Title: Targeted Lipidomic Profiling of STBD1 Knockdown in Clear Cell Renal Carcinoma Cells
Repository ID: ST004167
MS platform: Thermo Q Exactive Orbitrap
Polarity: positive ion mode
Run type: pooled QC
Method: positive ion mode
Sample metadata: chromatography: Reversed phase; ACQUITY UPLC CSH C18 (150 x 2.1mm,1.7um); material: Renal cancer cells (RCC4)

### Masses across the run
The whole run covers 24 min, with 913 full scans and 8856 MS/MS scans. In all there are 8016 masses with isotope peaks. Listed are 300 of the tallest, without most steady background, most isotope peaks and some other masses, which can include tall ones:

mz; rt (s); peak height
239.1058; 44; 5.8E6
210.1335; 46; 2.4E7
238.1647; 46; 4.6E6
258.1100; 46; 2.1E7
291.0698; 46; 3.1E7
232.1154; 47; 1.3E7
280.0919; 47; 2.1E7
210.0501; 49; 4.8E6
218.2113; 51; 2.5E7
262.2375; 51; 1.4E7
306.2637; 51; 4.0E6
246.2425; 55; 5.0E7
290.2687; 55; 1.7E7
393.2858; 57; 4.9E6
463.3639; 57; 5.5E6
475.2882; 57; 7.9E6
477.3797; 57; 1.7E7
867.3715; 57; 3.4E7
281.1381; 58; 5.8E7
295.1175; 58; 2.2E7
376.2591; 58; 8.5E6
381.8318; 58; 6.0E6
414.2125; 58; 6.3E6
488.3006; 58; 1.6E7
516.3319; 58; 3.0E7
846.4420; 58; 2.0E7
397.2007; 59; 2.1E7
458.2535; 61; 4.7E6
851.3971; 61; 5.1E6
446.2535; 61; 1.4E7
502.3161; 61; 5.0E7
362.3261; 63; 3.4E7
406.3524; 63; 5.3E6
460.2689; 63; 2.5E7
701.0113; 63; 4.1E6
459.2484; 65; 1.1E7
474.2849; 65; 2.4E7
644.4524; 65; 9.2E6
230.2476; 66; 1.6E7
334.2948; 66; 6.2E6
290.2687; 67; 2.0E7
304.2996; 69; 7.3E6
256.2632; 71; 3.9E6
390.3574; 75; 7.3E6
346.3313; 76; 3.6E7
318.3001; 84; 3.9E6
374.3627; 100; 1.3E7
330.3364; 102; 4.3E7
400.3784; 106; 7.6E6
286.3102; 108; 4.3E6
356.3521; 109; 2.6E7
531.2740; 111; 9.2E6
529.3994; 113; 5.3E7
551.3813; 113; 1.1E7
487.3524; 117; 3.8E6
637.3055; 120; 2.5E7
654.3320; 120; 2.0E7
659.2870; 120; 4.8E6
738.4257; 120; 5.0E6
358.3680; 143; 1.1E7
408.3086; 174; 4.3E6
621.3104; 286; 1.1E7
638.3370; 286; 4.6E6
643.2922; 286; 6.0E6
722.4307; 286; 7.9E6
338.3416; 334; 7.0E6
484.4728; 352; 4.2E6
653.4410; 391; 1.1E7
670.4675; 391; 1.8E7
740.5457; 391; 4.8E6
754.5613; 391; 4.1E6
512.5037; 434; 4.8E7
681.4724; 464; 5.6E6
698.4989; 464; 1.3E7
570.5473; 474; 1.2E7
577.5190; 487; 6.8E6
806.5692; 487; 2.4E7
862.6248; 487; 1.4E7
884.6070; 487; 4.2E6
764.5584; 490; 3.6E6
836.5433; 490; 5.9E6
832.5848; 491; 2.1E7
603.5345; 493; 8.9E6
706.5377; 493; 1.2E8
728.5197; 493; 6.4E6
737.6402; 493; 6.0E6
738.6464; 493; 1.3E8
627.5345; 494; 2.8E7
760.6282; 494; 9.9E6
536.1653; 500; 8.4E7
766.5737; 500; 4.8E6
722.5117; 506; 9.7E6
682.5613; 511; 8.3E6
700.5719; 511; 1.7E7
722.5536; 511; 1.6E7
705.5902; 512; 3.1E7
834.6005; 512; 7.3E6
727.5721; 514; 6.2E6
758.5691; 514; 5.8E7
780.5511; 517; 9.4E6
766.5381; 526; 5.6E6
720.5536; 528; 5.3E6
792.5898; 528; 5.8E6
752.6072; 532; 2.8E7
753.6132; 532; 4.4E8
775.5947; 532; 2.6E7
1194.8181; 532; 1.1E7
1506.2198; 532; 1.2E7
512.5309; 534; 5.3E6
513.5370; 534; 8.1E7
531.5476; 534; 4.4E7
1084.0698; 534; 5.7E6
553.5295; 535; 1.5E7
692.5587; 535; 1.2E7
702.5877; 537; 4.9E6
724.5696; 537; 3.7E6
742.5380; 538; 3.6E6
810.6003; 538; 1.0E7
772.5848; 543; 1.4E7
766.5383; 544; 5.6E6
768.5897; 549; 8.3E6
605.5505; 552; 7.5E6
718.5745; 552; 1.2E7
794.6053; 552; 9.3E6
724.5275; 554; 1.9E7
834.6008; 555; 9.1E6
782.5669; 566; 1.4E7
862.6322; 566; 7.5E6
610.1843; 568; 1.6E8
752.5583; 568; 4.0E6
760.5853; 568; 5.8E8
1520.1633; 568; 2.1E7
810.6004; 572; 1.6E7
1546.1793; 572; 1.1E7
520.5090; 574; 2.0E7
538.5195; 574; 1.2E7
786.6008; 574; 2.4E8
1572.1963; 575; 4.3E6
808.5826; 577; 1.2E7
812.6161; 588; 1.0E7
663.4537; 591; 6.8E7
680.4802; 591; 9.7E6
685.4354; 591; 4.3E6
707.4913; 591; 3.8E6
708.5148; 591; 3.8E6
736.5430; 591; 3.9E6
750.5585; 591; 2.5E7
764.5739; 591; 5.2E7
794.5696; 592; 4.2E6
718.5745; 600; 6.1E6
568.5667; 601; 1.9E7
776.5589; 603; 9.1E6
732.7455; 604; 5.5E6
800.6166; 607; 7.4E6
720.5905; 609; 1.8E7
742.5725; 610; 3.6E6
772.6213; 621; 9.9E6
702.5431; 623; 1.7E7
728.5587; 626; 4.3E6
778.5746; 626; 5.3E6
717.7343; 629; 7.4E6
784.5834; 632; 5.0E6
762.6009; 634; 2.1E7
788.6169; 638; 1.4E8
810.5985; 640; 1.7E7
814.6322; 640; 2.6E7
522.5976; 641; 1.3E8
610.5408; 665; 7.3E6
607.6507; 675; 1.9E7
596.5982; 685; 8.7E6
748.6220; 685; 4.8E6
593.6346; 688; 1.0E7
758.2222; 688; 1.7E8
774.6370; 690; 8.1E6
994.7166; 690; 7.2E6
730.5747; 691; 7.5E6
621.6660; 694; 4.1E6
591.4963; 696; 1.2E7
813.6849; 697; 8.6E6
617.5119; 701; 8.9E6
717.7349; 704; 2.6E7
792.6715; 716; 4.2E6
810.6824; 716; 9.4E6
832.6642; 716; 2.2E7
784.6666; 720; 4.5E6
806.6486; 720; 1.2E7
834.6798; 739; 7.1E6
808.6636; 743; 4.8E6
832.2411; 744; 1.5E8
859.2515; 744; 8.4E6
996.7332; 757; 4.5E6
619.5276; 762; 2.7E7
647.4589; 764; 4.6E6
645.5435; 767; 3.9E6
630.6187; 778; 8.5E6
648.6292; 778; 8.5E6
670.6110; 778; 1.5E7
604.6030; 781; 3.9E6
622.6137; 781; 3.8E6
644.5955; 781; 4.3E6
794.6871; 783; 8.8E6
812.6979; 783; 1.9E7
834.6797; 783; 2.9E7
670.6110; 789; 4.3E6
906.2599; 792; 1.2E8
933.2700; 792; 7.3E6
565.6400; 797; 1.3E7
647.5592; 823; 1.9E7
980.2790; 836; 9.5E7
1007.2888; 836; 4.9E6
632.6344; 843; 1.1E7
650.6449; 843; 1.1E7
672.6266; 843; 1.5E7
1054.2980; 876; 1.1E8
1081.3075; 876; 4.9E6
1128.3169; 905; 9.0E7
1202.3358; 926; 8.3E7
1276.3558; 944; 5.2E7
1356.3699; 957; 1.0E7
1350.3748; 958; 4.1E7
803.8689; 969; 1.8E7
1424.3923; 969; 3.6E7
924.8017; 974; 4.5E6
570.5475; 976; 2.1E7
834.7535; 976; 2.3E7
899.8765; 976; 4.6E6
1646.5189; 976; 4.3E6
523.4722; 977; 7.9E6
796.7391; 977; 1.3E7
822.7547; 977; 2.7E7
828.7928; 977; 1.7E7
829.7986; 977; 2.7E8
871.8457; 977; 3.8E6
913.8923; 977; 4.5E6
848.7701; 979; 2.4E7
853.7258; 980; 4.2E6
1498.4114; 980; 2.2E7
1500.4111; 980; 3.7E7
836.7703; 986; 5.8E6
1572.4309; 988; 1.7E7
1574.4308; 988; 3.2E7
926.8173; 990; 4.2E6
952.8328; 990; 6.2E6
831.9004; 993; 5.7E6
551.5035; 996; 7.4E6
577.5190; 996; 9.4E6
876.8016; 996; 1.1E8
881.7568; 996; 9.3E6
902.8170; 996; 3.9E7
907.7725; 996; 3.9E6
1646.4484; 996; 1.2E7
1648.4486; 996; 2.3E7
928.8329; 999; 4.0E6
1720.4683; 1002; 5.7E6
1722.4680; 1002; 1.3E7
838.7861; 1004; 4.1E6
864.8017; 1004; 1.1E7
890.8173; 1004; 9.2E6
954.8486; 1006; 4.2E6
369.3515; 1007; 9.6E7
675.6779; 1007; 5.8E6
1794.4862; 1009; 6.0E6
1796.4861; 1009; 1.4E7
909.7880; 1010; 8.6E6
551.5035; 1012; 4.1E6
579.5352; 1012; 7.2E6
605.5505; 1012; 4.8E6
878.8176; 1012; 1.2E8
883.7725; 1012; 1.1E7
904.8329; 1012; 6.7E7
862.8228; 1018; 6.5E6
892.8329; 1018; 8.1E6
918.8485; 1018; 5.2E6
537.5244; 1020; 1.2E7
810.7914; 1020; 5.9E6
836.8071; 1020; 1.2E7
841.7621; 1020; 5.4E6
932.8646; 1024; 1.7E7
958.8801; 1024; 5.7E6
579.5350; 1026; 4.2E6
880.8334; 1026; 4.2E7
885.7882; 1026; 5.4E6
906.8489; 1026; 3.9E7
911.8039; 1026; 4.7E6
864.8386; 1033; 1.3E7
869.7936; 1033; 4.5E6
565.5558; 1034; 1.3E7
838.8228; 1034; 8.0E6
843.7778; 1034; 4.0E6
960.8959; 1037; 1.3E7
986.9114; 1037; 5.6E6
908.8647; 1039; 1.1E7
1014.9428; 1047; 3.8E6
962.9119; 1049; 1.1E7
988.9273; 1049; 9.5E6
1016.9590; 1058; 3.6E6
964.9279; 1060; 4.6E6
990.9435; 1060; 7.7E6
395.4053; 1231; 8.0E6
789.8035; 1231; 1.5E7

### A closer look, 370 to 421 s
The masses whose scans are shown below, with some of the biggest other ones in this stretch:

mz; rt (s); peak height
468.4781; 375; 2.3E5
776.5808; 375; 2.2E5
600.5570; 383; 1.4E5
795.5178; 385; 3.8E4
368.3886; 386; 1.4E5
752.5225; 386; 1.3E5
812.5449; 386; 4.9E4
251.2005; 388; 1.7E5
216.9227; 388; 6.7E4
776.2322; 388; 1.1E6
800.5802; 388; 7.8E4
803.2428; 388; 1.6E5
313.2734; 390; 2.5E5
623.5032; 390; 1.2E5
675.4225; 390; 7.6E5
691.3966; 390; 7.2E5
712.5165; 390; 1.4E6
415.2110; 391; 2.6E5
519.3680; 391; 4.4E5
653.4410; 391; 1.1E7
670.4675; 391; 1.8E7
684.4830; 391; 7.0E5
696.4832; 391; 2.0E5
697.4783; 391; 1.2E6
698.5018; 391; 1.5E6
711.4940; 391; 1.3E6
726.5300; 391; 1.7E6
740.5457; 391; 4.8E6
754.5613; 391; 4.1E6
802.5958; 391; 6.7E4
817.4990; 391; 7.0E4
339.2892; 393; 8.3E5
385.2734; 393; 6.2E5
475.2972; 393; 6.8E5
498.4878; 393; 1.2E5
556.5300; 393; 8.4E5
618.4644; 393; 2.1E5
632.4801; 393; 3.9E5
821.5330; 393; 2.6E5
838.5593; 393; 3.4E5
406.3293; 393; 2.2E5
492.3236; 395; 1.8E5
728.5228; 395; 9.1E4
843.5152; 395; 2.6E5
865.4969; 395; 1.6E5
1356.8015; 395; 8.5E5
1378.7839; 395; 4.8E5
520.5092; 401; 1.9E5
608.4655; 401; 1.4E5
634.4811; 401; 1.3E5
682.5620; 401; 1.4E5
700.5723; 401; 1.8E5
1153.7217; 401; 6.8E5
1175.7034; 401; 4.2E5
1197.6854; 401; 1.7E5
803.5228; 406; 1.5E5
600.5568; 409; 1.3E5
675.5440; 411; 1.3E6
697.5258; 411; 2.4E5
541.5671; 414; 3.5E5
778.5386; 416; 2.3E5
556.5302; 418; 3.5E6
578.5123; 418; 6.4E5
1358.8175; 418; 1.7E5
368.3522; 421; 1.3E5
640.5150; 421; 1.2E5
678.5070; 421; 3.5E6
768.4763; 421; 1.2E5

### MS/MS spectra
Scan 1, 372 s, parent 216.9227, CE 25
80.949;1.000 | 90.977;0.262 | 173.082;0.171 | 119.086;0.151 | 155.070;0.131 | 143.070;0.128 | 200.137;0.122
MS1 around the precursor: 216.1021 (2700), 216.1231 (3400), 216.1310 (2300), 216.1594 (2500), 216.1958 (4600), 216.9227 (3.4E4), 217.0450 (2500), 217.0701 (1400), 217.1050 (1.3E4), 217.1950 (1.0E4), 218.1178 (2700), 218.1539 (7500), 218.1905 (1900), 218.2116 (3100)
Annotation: Reads as salt cluster ion (C2H2O4ClNa4+).

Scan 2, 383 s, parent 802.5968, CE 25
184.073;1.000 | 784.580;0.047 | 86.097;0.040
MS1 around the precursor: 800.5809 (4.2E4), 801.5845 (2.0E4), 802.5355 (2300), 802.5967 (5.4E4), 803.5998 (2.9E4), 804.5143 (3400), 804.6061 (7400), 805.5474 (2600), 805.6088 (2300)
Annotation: Lipid PC 36:2;O (C44H84NO9P, [M+H]+); chains and positions are not fixed.
Annotated peaks:
- 184.073 = C5H15NO4P+
- 86.097 = C5H12N+

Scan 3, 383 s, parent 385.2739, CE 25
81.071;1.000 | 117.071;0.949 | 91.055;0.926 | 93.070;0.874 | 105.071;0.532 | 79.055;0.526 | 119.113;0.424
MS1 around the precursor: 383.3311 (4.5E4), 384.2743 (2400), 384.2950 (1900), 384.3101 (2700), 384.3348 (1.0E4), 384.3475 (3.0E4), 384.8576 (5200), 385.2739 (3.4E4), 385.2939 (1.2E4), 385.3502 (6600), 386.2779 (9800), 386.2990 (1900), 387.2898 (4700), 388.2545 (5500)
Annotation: The ion is C25H37O3+. Possibly formed in the source.
Annotated peaks:
- 117.071 = C9H9+
- 105.071 = C8H9+
- 93.070 = C7H9+
- 91.055 = C7H7+
- 81.071 = C6H9+
- 79.055 = C6H7+

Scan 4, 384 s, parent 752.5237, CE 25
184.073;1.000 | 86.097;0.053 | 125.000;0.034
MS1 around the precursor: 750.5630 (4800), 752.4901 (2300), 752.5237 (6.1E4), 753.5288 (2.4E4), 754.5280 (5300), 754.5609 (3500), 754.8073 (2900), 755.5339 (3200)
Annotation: Fragments are those of a phosphatidylcholine. Mass fits PC 34:5, C42H74NO8P, as [M+H]+. Only the total of carbons and double bonds is known.
Annotated peaks:
- 184.073 = C5H15NO4P+
- 86.097 = C5H12N+

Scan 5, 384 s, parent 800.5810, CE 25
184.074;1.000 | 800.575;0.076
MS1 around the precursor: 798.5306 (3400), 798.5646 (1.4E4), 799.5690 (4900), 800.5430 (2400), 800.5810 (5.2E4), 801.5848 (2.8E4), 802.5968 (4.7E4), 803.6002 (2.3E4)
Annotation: Likely the lipid PC 36:3;O (C44H82NO9P, [M+H]+).
Annotated peaks:
- 800.575 = C44H83NO9P+ (precursor)
- 184.074 = C5H15NO4P+

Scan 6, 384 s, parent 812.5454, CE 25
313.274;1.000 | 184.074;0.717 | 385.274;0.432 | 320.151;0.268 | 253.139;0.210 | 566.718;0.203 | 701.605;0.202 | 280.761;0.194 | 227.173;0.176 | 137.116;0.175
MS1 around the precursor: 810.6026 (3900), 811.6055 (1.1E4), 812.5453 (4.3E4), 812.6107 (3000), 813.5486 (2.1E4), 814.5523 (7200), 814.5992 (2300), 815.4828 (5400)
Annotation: Tentative composition C44H79NO10P+. Likely class: Glycerophospholipids.
Annotated peaks:
- 385.274 = C18H42O6P+
- 320.151 = C17H22NO5+
- 313.274 = C19H37O3+
- 184.074 = C5H15NO4P+

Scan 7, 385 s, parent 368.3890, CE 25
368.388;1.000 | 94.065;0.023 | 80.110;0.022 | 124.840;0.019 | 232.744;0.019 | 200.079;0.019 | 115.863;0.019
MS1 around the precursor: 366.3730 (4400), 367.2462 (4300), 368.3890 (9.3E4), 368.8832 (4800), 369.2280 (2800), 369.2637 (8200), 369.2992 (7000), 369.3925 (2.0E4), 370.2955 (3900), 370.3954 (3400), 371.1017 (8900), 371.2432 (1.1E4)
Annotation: Tentative composition C24H50NO+.

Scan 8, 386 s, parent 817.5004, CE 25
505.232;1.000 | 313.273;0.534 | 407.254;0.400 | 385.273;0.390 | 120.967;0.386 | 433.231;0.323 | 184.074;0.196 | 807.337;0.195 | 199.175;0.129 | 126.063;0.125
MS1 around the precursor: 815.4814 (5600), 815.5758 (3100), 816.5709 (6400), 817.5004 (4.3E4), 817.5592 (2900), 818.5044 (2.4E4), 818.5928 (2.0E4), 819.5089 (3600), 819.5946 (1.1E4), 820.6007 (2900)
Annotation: Tentative composition C44H75NaO10P+. This scan alone may not settle the call.

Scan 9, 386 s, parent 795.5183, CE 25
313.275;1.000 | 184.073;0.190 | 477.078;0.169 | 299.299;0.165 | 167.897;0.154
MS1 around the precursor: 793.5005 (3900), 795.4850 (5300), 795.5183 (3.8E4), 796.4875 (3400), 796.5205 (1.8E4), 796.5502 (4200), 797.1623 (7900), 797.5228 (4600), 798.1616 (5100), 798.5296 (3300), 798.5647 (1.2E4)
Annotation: Tentative composition C44H76O10P+.
Annotated peaks:
- 313.275 = C19H37O3+

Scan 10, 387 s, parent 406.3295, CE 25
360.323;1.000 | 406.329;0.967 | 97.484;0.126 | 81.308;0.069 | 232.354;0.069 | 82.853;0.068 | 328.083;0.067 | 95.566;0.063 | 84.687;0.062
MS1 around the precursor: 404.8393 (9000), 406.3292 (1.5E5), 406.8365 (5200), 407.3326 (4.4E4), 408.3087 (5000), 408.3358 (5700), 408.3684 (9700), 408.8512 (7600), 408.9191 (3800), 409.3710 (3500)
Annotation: Tentative composition C23H45NNaO3+. This scan alone may not settle the call.

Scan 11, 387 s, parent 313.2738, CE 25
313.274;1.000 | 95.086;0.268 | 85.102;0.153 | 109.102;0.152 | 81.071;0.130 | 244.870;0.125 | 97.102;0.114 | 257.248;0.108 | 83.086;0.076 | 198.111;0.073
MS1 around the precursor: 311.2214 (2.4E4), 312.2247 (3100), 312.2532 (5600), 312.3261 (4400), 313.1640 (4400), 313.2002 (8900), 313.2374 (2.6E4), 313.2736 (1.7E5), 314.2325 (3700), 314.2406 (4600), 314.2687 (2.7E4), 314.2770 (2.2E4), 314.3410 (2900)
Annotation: The ion is C19H37O3+. Likely class: Glycerolipids.
Annotated peaks:
- 313.274 = C19H37O3+ (precursor)
- 257.248 = C16H33O2+ (loss of C3H4O)
- 109.102 = C8H13+
- 97.102 = C7H13+
- 95.086 = C7H11+
- 85.102 = C6H13+
- 83.086 = C6H11+
- 81.071 = C6H9+

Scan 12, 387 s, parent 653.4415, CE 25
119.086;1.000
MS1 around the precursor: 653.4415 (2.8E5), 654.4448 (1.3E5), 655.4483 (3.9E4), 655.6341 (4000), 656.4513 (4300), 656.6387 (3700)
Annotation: Tentative composition C40H61O7+. This ion alone may not settle the call.
Annotated peaks:
- 119.086 = C9H11+

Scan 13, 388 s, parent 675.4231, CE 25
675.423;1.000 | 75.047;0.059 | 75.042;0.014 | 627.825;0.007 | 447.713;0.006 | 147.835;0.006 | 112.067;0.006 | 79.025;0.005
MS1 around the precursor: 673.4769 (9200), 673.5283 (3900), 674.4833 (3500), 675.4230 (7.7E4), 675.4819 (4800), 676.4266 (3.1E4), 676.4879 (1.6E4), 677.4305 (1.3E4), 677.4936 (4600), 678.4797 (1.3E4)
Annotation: Appears at about the same time as scan 12, and the two masses fit one molecule, C40H60O7, as [M+H]+ there and [M+Na]+ here. That would make the ion C40H60NaO7+.

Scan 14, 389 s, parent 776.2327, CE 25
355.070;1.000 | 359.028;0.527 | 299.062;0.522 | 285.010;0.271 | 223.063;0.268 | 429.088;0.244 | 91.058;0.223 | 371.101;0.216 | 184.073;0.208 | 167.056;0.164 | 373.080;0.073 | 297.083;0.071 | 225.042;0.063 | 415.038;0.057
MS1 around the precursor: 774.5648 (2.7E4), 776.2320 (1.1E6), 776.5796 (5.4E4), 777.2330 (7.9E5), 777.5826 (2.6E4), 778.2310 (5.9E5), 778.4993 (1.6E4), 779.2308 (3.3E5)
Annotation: Likely siloxane background ion.

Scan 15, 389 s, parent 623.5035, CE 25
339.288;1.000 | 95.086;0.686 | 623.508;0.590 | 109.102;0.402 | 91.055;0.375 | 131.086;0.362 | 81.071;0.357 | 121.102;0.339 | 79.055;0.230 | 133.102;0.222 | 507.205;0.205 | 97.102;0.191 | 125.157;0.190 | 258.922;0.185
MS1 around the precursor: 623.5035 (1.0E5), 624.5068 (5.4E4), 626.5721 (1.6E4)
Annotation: Tentative composition C41H67O4+. This scan alone may not settle the call.
Annotated peaks:
- 623.508 = C41H67O4+ (precursor)
- 133.102 = C10H13+
- 131.086 = C10H11+
- 121.102 = C9H13+
- 109.102 = C8H13+
- 97.102 = C7H13+
- 95.086 = C7H11+
- 91.055 = C7H7+
- 81.071 = C6H9+
- 79.055 = C6H7+

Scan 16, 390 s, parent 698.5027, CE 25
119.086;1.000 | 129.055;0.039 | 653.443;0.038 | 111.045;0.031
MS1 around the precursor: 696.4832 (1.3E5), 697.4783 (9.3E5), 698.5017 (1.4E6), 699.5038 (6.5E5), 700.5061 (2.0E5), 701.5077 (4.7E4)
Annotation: Small ions: 119.086 C9H11+. Tentative formulas, best first: C39H72NO7S+, score 0.19. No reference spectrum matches.

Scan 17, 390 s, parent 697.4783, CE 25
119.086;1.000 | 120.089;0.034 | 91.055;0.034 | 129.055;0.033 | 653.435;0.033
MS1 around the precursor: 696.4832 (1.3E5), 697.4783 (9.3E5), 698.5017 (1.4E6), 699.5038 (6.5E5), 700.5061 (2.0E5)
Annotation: Small ions: 119.086 C9H11+. Tentative formulas, best first: C37H71NaO8P+, score 0.60. If right, neutral C37H71O8P, [M+Na]+. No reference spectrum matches.

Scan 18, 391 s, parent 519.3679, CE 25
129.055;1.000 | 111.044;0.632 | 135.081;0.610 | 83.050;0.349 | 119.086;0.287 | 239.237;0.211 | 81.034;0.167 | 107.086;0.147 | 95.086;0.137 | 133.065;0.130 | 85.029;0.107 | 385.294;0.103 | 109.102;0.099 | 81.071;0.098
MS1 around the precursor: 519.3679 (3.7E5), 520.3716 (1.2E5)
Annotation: Tentative composition C31H51O6+.
Annotated peaks:
- 135.081 = C9H11O+
- 133.065 = C9H9O+
- 129.055 = C6H9O3+
- 119.086 = C9H11+
- 111.044 = C6H7O2+
- 109.102 = C8H13+
- 107.086 = C8H11+
- 95.086 = C7H11+
- 85.029 = C4H5O2+
- 83.050 = C5H7O+
- 81.071 = C6H9+
- 81.034 = C5H5O+

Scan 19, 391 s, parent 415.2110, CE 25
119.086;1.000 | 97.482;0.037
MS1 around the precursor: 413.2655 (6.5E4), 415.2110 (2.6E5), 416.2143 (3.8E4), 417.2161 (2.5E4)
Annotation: Tentative composition C24H31O6+. This scan alone may not settle the call.
Annotated peaks:
- 119.086 = C9H11+
Chance of each structure for C24H30O6 [M+H]+:
- Dimethyldibenzylidene sorbitol, Cc1ccc(C2OC3COC(c4ccc(C)c(C)c4)OC3C(C(O)CO)O2)cc1C (22%)
- CCc1ccc(C2OC3COC(c4ccc(CC)cc4)OC3C(C(O)CO)O2)cc1 (7%)
- other (71%)

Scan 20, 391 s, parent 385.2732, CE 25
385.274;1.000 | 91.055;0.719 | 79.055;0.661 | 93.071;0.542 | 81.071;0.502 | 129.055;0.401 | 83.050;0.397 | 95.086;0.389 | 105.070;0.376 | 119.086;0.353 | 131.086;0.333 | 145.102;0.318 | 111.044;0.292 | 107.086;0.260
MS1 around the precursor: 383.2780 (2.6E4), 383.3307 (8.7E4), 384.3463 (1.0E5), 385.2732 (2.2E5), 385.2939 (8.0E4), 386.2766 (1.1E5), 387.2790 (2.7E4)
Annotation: The ion is C25H37O3+.
Annotated peaks:
- 385.274 = C25H37O3+ (precursor)
- 145.102 = C11H13+
- 131.086 = C10H11+
- 129.055 = C6H9O3+
- 119.086 = C9H11+
- 111.044 = C6H7O2+
- 107.086 = C8H11+
- 105.070 = C8H9+
- 95.086 = C7H11+
- 93.071 = C7H9+
- 91.055 = C7H7+
- 83.050 = C5H7O+
- 81.071 = C6H9+
- 79.055 = C6H7+

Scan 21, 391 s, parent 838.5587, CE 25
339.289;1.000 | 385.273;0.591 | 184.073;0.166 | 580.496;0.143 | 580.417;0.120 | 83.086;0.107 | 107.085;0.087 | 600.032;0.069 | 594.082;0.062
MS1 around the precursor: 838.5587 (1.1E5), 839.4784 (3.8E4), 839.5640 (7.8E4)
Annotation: The ion is C46H81NO10P+. Likely class: Glycerophospholipids.
Annotated peaks:
- 580.496 = C35H66NO5+
- 580.417 = C33H59NO5P+
- 385.273 = C18H42O6P+
- 107.085 = C8H11+
- 83.086 = C6H11+

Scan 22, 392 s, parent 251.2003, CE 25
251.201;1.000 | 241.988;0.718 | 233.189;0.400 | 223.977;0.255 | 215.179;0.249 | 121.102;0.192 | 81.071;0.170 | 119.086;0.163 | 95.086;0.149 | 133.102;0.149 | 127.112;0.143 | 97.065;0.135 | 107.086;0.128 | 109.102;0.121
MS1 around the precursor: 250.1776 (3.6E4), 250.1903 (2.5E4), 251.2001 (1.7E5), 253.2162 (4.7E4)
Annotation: The ion is C16H27O2+.
Annotated peaks:
- 251.201 = C16H27O2+ (precursor)
- 215.179 = C16H23+ (loss of 2 H2O)
- 133.102 = C10H13+
- 127.112 = C8H15O+
- 121.102 = C9H13+
- 119.086 = C9H11+
- 109.102 = C8H13+
- 107.086 = C8H11+
- 97.065 = C6H9O+
- 95.086 = C7H11+
- 81.071 = C6H9+

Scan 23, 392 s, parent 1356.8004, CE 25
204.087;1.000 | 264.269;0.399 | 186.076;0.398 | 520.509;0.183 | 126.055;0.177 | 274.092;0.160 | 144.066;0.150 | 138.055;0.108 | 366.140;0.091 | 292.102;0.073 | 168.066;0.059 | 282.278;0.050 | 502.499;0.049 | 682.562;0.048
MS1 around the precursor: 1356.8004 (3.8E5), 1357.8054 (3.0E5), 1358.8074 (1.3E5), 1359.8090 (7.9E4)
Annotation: The ion is C65H118N3O26+. Likely class: Sphingolipids.
Annotated peaks:
- 502.499 = C34H64NO+
- 204.087 = C8H14NO5+
- 186.076 = C8H12NO4+
- 168.066 = C8H10NO3+
- 144.066 = C6H10NO3+
- 138.055 = C7H8NO2+
- 126.055 = C6H8NO2+

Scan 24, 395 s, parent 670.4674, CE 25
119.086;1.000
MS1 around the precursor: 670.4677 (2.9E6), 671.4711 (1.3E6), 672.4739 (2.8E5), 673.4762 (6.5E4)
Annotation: Comes out with scan 12, and the two masses fit one molecule, C40H60O7, as [M+H]+ there and [M+NH4]+ here. The ion is then C40H64NO7+.
Annotated peaks:
- 119.086 = C9H11+

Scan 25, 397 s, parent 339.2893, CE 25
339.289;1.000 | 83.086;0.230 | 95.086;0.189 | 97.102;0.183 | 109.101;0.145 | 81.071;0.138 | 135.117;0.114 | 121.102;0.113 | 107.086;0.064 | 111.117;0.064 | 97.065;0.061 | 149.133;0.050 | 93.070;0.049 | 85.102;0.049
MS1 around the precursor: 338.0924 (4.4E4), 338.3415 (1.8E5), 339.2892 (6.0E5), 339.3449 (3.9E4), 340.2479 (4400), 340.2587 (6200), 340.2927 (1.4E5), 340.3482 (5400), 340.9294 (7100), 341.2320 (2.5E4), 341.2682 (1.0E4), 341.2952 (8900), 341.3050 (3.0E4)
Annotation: The ion is C21H39O3+. Likely class: Glycerolipids.
Annotated peaks:
- 339.289 = C21H39O3+ (precursor)
- 149.133 = C11H17+
- 135.117 = C10H15+
- 121.102 = C9H13+
- 111.117 = C8H15+
- 109.101 = C8H13+
- 107.086 = C8H11+
- 97.102 = C7H13+
- 97.065 = C6H9O+
- 95.086 = C7H11+
- 93.070 = C7H9+
- 85.102 = C6H13+
- 83.086 = C6H11+
- 81.071 = C6H9+

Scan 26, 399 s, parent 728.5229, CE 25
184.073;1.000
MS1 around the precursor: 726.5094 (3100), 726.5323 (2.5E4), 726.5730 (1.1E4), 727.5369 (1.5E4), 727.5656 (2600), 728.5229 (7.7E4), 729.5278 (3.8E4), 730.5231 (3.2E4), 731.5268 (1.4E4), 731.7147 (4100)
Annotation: Lipid: PC 32:3 (C40H74NO8P, [M+H]+). Sum composition; the individual chains are not resolved.
Annotated peaks:
- 184.073 = C5H15NO4P+

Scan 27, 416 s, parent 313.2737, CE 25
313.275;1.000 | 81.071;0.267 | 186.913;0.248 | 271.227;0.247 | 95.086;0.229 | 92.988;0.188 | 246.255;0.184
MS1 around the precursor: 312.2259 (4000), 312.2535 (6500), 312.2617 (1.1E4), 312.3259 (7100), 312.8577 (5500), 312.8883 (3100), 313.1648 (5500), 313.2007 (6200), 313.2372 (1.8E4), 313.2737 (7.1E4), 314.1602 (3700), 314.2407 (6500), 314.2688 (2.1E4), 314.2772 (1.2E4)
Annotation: Tentative composition C19H37O3+. Possibly formed in the source.
Annotated peaks:
- 313.275 = C19H37O3+ (precursor)
- 271.227 = C16H31O3+ (loss of C3H6)
- 95.086 = C7H11+
- 81.071 = C6H9+

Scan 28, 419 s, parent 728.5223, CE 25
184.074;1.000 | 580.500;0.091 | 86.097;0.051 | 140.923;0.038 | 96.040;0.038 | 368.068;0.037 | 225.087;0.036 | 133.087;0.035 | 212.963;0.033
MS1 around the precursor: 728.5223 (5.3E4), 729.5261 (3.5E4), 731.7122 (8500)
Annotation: Level 3: PC 32:3 | C40H74NO8P | [M+H]+. Sum composition; the individual chains are not resolved.
Annotated peaks:
- 184.074 = C5H15NO4P+
- 86.097 = C5H12N+

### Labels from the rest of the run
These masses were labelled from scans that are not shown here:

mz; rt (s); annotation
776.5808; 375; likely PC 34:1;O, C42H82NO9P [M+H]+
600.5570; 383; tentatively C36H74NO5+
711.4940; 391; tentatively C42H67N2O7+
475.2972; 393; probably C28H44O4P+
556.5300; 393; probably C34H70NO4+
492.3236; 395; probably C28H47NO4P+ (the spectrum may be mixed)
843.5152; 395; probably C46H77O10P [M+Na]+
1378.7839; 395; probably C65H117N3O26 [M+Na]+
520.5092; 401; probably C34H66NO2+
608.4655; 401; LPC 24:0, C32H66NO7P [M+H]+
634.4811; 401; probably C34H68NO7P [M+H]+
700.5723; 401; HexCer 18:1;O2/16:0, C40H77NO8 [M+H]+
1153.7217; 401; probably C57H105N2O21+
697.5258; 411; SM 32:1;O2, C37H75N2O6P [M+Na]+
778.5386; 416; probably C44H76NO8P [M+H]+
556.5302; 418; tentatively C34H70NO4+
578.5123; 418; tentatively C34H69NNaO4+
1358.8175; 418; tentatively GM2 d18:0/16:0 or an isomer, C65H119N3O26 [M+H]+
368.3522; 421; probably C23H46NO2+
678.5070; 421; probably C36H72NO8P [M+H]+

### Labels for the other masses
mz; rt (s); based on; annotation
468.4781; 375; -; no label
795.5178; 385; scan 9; tentatively C44H76O10P+
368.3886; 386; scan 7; tentatively C24H50NO+
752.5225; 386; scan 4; PC 34:5, C42H74NO8P [M+H]+
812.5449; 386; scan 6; tentatively C44H79NO10P+
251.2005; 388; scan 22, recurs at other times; C16H27O2+ (perhaps background, or a peak's tail)
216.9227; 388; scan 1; probably a salt cluster ion
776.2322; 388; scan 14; probably a siloxane background ion
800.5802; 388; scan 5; likely PC 36:3;O, C44H82NO9P [M+H]+
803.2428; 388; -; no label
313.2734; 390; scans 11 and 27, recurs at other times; C19H37O3+ (perhaps background, or a peak's tail)
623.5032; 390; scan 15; tentatively C41H67O4+
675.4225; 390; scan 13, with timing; probably [M+Na]+ of the molecule that gives 670.4675 (tentatively C40H60O7)
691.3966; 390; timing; probably [M+K]+ of the molecule that gives 670.4675 (tentatively C40H60O7)
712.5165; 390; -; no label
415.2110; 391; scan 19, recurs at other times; tentatively C24H31O6+ (perhaps background, or a peak's tail)
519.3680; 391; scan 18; tentatively C31H51O6+
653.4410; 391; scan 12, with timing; probably [M+H]+ of the molecule that gives 670.4675 (tentatively C40H60O7)
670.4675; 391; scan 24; tentatively C40H64NO7+, which with 653.4410, 675.4225 and 691.3966 fits [M+NH4]+ of C40H60O7
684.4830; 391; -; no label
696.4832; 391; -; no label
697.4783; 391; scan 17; no label
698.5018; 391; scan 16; no label
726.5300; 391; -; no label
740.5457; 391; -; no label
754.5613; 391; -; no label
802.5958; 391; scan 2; PC 36:2;O, C44H84NO9P [M+H]+
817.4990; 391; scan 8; tentatively C44H75NaO10P+
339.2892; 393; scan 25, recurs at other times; C21H39O3+ (perhaps background, or a peak's tail)
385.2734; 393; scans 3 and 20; C25H37O3+
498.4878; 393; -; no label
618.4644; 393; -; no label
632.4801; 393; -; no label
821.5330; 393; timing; probably [M+H]+ of the molecule that gives 843.5152 (C46H77O10P)
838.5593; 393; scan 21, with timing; probably [M+NH4]+ of the molecule that gives 843.5152 (C46H77O10P)
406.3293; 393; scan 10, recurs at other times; tentatively C23H45NNaO3+ (perhaps background, or a peak's tail)
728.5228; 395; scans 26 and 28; PC 32:3, C40H74NO8P [M+H]+
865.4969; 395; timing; probably [M+2Na-H]+ of the molecule that gives 843.5152 (C46H77O10P)
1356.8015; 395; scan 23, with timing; probably [M+H]+ of the molecule that gives 1378.7839 (C65H117N3O26)
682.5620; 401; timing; probably [M+H-H2O]+ of the molecule that gives 700.5723 (HexCer 18:1;O2/16:0)
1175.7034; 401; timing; probably [M+Na]+ of the molecule that gives 1153.7217 (C57H104N2O21)
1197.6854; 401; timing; probably [M+2Na-H]+ of the molecule that gives 1153.7217 (C57H104N2O21)
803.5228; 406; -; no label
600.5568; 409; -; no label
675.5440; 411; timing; probably [M+H]+ of the molecule that gives 697.5258 (SM 32:1;O2)
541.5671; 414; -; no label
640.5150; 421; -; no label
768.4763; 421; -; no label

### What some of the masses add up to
- At 391 s, 4 masses probably come from one molecule, C40H60O7: 670.4675 [M+NH4]+, 653.4410 [M+H]+, 675.4225 [M+Na]+ and 691.3966 [M+K]+.
- At 395 s, 2 masses probably come from one molecule, C65H117N3O26: 1378.7839 [M+Na]+ and 1356.8015 [M+H]+.
- At 395 s, 4 masses probably come from one molecule, C46H77O10P: 843.5152 [M+Na]+, 821.5330 [M+H]+, 838.5593 [M+NH4]+ and 865.4969 [M+2Na-H]+.
- At 401 s, 2 masses probably come from one molecule, HexCer 18:1;O2/16:0 (C40H77NO8): 700.5723 [M+H]+ and 682.5620 [M+H-H2O]+.
- At 401 s, 3 masses probably come from one molecule, C57H104N2O21: 1153.7217 [M+H]+, 1175.7034 [M+Na]+ and 1197.6854 [M+2Na-H]+.
- At 411 s, 2 masses probably come from one molecule, SM 32:1;O2 (C37H75N2O6P): 697.5258 [M+Na]+ and 675.5440 [M+H]+.